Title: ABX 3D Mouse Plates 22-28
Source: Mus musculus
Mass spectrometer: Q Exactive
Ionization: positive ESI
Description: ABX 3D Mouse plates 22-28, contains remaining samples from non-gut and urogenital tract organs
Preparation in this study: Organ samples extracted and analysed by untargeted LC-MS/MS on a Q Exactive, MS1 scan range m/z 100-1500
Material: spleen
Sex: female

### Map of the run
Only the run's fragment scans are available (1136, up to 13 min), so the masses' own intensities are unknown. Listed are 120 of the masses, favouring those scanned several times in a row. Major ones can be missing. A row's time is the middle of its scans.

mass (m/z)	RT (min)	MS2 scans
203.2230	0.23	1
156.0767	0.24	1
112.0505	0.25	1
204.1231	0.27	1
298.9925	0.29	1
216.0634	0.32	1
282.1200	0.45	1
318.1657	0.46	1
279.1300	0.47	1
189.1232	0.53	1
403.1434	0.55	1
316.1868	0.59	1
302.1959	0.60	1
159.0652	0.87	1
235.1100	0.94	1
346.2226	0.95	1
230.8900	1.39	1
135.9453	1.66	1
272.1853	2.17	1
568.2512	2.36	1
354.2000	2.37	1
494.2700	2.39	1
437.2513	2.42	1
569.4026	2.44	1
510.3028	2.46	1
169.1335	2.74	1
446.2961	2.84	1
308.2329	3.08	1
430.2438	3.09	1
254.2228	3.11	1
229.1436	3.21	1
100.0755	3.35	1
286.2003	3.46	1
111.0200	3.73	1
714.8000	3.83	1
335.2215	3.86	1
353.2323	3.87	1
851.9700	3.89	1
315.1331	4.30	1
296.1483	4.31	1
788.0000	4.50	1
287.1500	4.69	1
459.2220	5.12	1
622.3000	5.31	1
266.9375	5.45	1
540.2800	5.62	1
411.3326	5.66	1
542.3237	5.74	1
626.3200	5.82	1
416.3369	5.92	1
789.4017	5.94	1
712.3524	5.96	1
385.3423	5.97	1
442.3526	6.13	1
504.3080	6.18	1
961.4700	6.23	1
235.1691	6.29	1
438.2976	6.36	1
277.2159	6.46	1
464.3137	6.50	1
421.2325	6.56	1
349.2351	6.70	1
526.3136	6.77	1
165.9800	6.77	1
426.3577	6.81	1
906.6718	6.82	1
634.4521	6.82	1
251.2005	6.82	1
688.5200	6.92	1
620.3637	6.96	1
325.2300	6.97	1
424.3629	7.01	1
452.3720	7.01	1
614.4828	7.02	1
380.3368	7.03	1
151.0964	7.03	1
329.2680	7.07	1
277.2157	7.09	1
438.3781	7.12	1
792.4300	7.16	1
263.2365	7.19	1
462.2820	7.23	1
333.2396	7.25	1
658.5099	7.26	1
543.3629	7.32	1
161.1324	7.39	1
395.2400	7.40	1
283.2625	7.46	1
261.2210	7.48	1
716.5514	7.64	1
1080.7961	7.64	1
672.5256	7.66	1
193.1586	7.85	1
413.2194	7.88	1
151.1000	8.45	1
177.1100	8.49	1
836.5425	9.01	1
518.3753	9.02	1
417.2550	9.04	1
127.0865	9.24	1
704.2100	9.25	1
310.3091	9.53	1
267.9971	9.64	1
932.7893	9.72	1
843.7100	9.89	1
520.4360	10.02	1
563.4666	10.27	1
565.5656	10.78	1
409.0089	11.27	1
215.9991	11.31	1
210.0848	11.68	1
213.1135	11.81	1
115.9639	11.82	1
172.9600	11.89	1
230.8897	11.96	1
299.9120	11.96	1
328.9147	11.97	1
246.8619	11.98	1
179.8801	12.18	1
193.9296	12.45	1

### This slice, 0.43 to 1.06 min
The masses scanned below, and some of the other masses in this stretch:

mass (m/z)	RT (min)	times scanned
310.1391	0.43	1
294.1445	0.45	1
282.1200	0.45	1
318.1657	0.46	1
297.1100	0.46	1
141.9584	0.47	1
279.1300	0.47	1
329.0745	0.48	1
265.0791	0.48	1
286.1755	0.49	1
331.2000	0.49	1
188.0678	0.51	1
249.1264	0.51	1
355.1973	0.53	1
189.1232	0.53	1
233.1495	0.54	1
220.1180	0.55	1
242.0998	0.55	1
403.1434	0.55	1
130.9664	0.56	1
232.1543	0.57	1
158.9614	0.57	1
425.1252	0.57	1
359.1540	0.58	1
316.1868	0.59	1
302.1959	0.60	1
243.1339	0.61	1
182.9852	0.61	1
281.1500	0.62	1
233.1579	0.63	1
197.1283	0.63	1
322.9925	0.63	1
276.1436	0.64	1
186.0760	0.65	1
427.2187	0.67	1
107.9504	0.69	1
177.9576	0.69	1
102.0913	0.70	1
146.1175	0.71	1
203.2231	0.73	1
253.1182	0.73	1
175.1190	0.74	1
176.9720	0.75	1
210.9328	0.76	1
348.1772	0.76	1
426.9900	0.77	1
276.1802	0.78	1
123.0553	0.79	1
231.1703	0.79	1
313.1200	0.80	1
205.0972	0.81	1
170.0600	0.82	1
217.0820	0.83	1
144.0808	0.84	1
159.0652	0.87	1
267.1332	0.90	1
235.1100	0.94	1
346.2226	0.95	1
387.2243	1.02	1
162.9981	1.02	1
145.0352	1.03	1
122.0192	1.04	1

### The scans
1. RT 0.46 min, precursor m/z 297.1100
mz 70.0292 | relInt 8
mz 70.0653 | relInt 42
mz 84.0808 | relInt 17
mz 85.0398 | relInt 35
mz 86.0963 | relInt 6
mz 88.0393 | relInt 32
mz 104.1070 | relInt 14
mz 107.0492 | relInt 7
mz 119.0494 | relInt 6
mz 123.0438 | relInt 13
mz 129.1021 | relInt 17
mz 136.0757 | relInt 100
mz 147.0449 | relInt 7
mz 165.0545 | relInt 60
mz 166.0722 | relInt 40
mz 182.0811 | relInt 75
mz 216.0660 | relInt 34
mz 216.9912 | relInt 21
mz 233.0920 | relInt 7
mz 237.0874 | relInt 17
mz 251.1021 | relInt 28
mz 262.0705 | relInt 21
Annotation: Likely formula C13H16N2O6 ([M+H]+, ion C13H17N2O6+).

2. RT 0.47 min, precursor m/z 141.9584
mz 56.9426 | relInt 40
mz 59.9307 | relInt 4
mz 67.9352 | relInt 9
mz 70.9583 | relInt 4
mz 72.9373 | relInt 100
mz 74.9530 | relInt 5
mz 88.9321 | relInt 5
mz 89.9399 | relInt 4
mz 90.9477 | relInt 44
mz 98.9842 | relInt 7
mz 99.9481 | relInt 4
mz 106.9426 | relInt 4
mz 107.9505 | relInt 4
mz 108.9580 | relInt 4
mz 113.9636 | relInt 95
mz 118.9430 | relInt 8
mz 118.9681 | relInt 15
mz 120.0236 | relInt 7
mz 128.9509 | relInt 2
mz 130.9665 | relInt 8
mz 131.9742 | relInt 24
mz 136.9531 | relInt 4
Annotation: Likely inorganic or metal-containing ion.

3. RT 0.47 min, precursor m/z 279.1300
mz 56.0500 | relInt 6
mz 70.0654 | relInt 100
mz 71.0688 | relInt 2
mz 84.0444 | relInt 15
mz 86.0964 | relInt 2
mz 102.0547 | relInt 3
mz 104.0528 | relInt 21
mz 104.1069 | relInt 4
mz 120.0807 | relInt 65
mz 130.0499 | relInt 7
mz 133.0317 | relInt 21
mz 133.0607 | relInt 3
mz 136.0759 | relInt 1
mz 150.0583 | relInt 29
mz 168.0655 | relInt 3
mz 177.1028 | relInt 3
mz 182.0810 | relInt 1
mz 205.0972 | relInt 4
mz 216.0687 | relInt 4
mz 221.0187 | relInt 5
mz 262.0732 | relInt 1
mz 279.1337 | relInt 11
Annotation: By mass alone: 130.0499 C5H8NO3+, 120.0807 C8H10N+, 84.0444 C4H6NO+, 70.0654 C4H8N+, 56.0500 C3H6N+.

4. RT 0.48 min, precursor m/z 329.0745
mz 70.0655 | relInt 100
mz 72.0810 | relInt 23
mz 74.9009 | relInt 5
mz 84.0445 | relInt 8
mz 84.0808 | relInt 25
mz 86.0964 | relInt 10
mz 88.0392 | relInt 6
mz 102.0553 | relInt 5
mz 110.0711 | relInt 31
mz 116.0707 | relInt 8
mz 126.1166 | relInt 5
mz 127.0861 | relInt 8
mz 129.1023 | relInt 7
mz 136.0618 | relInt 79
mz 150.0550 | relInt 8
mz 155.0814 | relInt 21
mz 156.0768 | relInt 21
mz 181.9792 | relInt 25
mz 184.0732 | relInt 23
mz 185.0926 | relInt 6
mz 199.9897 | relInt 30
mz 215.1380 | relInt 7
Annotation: By mass alone: 136.0618 C5H6N5+, 110.0711 C5H8N3+, 84.0808 C5H10N+, 72.0810 C4H10N+, 70.0655 C4H8N+.

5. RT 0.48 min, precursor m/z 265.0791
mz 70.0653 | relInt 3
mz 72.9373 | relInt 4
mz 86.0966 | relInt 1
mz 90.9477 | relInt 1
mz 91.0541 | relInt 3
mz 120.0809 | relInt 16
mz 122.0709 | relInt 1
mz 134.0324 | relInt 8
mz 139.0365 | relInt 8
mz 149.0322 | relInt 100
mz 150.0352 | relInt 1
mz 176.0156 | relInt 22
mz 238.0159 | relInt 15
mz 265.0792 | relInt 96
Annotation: Likely Thymidine, Cc1cn(C2CC(O)C(CO)O2)c(=O)[nH]c1=O (C10H14N2O5, [M+Na]+). Likely class: Pyrimidine nucleosides.
Structure candidates for C10H14N2O5 [M+Na]+, most likely first: Thymidine, Cc1cn(C2CC(O)C(CO)O2)c(=O)[nH]c1=O: 75%; not listed: 25%

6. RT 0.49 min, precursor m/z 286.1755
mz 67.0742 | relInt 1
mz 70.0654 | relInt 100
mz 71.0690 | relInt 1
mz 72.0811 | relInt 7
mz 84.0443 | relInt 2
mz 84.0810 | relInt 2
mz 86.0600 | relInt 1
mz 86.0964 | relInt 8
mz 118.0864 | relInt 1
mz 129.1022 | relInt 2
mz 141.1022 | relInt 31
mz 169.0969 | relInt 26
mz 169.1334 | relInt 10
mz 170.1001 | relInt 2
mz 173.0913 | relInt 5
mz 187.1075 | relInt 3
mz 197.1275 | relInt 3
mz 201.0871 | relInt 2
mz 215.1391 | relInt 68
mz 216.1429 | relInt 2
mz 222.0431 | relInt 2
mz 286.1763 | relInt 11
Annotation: [M+H]+ of C13H23N3O4; a weak lead is Ala-Pro-Val, CC(N)C(=O)N1CCCC1C(=O)NC(C(=O)O)C(C)C or something close to it. Likely class: Carboxylic acids and derivatives.

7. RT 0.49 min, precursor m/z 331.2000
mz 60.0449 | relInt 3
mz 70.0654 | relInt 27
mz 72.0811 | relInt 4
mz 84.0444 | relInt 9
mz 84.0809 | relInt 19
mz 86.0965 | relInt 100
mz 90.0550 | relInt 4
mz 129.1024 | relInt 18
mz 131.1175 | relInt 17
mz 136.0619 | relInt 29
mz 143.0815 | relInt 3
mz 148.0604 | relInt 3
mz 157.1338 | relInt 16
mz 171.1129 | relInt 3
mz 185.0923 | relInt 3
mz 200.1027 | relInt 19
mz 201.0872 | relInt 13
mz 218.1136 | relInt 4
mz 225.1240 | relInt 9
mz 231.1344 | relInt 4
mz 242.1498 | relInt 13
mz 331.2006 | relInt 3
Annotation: By mass alone: 136.0619 C5H6N5+, 129.1024 C6H13N2O+, 86.0965 C5H12N+, 84.0809 C5H10N+, 70.0654 C4H8N+.

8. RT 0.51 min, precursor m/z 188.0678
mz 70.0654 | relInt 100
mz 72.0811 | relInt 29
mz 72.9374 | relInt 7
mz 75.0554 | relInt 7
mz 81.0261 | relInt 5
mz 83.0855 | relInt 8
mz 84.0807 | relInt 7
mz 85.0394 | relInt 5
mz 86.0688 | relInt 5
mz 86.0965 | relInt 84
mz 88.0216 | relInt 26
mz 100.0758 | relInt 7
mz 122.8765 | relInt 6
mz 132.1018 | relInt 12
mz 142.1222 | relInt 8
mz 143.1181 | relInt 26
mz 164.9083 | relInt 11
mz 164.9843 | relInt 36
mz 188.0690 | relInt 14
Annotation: Ion formula probably C9H11NNaO2+. This ion alone may not settle the call.

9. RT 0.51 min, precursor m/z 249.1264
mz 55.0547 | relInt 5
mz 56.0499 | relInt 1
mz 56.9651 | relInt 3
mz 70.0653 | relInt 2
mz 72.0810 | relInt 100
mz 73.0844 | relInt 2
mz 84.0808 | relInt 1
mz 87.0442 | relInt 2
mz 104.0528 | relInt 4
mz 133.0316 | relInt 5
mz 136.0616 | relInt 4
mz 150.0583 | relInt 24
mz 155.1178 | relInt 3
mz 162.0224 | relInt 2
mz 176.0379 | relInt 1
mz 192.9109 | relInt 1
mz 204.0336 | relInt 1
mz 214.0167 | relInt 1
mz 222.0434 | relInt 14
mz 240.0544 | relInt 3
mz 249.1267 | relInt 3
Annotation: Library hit: CSCCC(NC(=O)C(N)C(C)C)C(=O)O; C10H20N2O3S; [M+H]+. No standard was run, so an isomer is possible. (Carboxylic acids and derivatives)

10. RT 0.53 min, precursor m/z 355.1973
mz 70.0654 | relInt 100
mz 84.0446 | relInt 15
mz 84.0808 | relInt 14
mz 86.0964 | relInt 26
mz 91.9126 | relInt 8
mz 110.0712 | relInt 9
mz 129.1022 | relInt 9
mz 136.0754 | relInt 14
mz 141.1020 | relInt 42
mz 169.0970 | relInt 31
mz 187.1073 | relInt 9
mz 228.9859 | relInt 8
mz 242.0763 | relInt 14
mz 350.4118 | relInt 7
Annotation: [M+H]+ of C16H26N4O5; a weak lead is CC(N)C(=O)N1CCCC1C(=O)NC(C)C(=O)N1CCCC1C(=O)O or something close to it. Likely class: Polypeptides.

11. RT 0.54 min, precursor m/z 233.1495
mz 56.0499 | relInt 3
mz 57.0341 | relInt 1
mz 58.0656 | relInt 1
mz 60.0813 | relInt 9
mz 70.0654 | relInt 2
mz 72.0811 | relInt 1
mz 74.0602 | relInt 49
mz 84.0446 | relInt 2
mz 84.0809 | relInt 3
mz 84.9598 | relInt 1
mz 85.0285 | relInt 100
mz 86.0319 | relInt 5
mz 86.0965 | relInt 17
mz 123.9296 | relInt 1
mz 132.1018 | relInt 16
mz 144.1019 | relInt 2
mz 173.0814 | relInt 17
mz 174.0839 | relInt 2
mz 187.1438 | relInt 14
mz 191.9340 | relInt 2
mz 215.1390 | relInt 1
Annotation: Likely formula C10H20N2O4 ([M+H]+, ion C10H21N2O4+). Likely class: Carboxylic acids and derivatives.

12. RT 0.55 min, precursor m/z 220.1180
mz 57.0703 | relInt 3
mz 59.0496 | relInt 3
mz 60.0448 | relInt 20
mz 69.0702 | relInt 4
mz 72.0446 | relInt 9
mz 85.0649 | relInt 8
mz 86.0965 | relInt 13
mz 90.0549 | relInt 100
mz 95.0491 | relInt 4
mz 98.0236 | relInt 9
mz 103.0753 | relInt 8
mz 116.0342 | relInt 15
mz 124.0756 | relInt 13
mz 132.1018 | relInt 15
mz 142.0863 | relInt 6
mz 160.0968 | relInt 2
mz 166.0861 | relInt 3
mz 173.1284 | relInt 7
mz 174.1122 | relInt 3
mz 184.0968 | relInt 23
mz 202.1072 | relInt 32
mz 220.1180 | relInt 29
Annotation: [M+H]+, C9H17NO5, CC(C)(CO)C(O)C(=O)NCCC(=O)O, pantothenic acid [level 2]. (Organooxygen compounds)

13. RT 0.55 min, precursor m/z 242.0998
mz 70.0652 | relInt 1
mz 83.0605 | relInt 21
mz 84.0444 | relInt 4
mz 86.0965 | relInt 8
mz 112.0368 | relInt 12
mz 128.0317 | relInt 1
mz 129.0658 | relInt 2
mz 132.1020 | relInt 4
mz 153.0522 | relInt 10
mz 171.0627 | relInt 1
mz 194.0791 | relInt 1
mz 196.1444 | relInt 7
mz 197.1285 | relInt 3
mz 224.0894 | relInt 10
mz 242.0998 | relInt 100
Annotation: Elutes with scan 12, and the two masses fit one molecule, C9H17NO5, as [M+H]+ there and [M+Na]+ here. Likely pantothenic acid, CC(C)(CO)C(O)C(=O)NCCC(=O)O (C9H17NO5, [M+Na]+). Likely class: Organooxygen compounds.
Structure candidates for C9H17NO5 [M+Na]+, most likely first: pantothenic acid, CC(C)(CO)C(O)C(=O)NCCC(=O)O: 88%; not listed: 12%

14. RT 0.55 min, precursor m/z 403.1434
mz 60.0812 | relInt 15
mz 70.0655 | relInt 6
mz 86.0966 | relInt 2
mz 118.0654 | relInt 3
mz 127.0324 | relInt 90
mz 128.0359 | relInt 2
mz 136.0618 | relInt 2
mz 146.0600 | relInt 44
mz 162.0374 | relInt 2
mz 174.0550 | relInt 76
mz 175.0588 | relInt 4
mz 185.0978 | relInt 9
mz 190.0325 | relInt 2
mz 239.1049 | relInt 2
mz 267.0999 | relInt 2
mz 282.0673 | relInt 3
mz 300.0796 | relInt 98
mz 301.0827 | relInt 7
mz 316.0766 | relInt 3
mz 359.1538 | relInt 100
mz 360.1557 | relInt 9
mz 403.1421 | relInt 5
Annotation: Candidate ion formulas, none certain: C19H23N4O4S+, score 0.75. If right, neutral C19H22N4O4S, [M+H]+. Losses from the precursor: CO2 to 359.1538. By mass alone: 70.0655 C4H8N+, 60.0812 C3H10N+.

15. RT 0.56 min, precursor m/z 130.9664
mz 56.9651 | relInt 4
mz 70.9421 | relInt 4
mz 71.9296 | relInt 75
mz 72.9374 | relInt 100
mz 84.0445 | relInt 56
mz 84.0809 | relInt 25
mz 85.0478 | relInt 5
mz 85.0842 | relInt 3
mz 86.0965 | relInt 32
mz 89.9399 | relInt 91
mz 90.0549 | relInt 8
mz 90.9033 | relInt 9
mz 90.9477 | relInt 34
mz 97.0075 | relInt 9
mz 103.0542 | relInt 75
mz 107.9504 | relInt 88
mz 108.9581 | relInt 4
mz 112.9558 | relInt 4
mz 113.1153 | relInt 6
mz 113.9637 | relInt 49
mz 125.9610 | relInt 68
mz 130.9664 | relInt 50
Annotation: Likely inorganic or metal-containing ion.

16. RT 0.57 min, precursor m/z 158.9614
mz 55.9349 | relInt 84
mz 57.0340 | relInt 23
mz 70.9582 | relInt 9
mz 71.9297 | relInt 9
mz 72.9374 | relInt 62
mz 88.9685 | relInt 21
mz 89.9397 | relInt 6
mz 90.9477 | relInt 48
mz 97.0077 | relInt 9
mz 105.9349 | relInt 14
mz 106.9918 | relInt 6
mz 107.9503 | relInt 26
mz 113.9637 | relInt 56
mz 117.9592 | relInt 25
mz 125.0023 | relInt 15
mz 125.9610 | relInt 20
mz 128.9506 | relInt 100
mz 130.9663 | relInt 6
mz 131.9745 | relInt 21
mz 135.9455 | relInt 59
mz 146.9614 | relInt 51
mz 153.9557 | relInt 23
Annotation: Likely salt cluster ion.

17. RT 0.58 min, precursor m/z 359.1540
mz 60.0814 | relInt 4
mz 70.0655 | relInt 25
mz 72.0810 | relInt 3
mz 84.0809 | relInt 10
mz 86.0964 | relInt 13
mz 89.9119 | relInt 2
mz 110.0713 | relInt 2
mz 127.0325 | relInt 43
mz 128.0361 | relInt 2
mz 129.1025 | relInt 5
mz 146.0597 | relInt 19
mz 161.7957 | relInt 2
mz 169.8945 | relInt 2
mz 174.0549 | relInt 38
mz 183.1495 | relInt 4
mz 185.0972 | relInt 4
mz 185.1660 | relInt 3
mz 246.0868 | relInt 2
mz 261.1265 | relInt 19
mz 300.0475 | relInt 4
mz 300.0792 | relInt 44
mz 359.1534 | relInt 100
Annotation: Candidate ion formulas, none certain: C18H23N4O2S+, score 0.12. By mass alone: 129.1025 C6H13N2O+, 86.0964 C5H12N+, 84.0809 C5H10N+, 70.0655 C4H8N+, 60.0814 C3H10N+.

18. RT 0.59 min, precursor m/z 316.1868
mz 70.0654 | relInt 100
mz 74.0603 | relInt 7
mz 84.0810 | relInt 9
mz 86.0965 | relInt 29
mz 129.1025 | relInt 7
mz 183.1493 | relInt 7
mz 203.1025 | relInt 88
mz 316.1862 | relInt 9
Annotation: [M+H]+ of C14H25N3O5; a weak lead is Leu-Pro-Ser, CC(C)CC(N)C(=O)N1CCCC1C(=O)NC(CO)C(=O)O or something close to it. Likely class: Polypeptides.

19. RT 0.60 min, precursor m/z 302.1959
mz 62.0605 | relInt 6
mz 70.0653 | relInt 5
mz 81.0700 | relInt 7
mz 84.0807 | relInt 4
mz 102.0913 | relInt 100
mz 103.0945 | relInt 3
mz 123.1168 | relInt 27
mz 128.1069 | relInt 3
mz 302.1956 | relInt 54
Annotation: Tentatively CC1(C)CC(OC(=O)CCC(=O)O)CC(C)(C)N1CCO (C15H27NO5, [M+H]+).
Structure candidates for C15H27NO5 [M+H]+, most likely first: CC1(C)CC(OC(=O)CCC(=O)O)CC(C)(C)N1CCO: 65%; CC1(C)CC(O)CC(C)(C)N1CCOC(=O)CCC(=O)O: 5%; CCON1C(C)(C)CC(OC(=O)CCC(=O)O)CC1(C)C: 4%; CC(O)N1C(C)(C)CC(OC(=O)CCC(=O)O)CC1(C)C: 3%; not listed: 23%

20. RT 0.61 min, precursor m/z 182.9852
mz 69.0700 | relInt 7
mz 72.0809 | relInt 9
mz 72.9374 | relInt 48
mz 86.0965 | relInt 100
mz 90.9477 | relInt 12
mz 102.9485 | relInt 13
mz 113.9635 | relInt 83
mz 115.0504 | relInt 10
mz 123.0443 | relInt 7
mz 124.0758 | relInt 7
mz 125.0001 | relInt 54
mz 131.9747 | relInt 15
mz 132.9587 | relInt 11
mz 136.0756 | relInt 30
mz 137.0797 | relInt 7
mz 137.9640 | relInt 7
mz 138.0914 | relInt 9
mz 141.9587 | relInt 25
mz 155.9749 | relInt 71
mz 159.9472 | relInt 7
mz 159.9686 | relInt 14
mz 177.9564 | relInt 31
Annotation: Likely inorganic or metal-containing ion.

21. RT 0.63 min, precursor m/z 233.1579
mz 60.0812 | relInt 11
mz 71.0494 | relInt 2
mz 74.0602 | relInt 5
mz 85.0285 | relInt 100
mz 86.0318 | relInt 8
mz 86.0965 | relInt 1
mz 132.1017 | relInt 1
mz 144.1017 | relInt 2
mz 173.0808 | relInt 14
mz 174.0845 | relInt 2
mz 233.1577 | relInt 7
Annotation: Ion formula C11H22NO4+; adduct and structure open. Likely class: Fatty Acyls. What was isolated is the M+1 isotope of that ion.

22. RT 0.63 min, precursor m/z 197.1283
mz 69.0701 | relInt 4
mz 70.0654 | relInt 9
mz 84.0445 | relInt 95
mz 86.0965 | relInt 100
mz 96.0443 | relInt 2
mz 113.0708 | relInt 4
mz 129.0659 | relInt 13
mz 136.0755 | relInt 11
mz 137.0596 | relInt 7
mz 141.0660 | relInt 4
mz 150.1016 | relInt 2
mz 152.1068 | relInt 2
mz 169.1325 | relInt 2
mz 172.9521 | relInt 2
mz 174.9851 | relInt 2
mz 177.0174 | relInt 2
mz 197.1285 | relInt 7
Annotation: Ion formula C10H17N2O2+; adduct and structure open. Likely class: Carboxylic acids and derivatives. Possibly formed in the source.

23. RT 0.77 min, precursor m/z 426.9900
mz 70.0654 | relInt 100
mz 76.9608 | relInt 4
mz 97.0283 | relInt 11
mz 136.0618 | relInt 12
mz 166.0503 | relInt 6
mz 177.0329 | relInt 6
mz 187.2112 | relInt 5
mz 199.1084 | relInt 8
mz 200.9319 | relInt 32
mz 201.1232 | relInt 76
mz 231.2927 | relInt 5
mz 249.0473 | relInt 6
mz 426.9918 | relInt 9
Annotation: By mass alone: 136.0618 C5H6N5+, 97.0283 C5H5O2+, 70.0654 C4H8N+.

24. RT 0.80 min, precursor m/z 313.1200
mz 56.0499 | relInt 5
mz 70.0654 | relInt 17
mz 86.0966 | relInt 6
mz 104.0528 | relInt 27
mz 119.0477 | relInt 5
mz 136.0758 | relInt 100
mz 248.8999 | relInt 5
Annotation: By mass alone: 136.0758 C8H10NO+, 86.0966 C5H12N+, 70.0654 C4H8N+.

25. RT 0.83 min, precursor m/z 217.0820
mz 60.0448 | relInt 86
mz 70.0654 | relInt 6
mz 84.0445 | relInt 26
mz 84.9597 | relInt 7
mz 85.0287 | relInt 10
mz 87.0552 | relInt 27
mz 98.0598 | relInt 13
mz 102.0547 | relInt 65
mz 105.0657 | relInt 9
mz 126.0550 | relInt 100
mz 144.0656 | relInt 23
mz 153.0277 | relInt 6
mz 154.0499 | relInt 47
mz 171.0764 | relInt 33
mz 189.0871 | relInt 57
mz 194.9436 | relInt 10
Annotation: Ion formula C8H13N2O5+; adduct and structure open.

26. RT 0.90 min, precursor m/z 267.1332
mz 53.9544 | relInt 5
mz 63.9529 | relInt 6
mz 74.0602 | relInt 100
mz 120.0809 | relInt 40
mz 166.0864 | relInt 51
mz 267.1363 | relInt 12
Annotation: Likely formula C13H18N2O4 ([M+H]+, ion C13H19N2O4+). Likely class: Carboxylic acids and derivatives.
Structure candidates for C13H18N2O4 [M+H]+, most likely first: H-Thr-Phe-OH, CC(O)C(N)C(=O)NC(Cc1ccccc1)C(=O)O: 10%; not listed: 90%

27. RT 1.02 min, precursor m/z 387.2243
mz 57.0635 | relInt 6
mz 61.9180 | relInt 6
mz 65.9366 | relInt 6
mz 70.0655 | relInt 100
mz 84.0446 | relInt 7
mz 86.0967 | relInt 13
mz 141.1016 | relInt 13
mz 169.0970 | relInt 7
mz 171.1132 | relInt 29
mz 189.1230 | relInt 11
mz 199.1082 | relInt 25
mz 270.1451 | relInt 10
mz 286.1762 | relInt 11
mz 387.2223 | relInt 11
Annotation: Likely formula C17H30N4O6 ([M+H]+, ion C17H31N4O6+).
Structure candidates for C17H30N4O6 [M+H]+, most likely first: CC(NC(=O)C1CCCN1C(=O)C(N)C(C)O)C(=O)NC(C(=O)O)C(C)C (in silico): 20%; not listed: 80%

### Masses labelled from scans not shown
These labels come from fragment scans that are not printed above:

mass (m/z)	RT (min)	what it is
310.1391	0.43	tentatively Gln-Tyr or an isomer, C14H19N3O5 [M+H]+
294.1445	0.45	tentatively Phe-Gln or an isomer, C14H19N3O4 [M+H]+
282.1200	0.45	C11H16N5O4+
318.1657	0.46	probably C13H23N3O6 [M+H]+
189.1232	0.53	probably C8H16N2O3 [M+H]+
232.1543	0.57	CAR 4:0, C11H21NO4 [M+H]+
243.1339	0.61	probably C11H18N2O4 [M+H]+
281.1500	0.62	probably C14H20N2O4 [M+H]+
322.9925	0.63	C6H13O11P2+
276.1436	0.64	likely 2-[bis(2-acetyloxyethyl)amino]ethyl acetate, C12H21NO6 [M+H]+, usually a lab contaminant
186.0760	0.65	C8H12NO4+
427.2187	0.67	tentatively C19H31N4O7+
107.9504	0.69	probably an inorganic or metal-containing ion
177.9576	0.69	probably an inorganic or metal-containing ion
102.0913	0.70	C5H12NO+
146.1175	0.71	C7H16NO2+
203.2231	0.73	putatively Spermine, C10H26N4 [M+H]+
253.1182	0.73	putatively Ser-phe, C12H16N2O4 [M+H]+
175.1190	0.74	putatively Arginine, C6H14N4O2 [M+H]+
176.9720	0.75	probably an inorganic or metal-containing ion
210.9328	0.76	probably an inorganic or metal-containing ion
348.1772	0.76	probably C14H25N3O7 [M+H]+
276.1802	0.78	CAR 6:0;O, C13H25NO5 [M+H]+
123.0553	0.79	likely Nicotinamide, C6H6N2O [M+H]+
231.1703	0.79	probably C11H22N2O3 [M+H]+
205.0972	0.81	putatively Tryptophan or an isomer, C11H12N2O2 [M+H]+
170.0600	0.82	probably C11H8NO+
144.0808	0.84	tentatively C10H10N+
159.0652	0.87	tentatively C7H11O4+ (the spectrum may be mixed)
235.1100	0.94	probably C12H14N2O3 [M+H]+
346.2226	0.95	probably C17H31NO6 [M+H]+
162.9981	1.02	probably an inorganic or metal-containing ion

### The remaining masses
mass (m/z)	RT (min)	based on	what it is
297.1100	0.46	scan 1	probably C13H16N2O6 [M+H]+
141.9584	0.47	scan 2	probably an inorganic or metal-containing ion
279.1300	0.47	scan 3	unassigned
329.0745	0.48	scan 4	unassigned
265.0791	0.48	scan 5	likely Thymidine, C10H14N2O5 [M+Na]+
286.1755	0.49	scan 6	tentatively Ala-Pro-Val or an isomer, C13H23N3O4 [M+H]+
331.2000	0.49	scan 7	unassigned
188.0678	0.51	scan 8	tentatively C9H11NNaO2+
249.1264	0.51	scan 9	putatively CSCCC(NC(=O)C(N)C(C)C)C(=O)O, C10H20N2O3S [M+H]+
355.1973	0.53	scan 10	tentatively CC(N)C(=O)N1CCCC1C(=O)NC(C)C(=O)N1CCCC1C(=O)O or an isomer, C16H26N4O5 [M+H]+
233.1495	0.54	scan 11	probably C10H20N2O4 [M+H]+
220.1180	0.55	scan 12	putatively pantothenic acid, C9H17NO5 [M+H]+
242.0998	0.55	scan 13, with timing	probably [M+Na]+ of the molecule that gives 220.1180 (putatively pantothenic acid)
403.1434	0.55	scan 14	unassigned
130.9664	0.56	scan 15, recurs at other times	probably an inorganic or metal-containing ion (perhaps background, or a peak's tail)
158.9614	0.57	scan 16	probably a salt cluster ion
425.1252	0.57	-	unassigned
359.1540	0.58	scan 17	unassigned
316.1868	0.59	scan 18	tentatively Leu-Pro-Ser or an isomer, C14H25N3O5 [M+H]+
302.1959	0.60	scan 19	tentatively CC1(C)CC(OC(=O)CCC(=O)O)CC(C)(C)N1CCO, C15H27NO5 [M+H]+, usually a lab contaminant
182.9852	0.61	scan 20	probably an inorganic or metal-containing ion
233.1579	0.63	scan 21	perhaps an isotope peak of C11H22NO4+
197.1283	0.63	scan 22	C10H17N2O2+
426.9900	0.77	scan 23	unassigned
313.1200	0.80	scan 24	unassigned
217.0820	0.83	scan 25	C8H13N2O5+
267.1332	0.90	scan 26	probably C13H18N2O4 [M+H]+
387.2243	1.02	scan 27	probably C17H30N4O6 [M+H]+
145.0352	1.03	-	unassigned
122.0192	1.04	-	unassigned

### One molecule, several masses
- At 0.55 min, 2 masses probably come from one molecule, putatively pantothenic acid (C9H17NO5): 220.1180 [M+H]+ and 242.0998 [M+Na]+.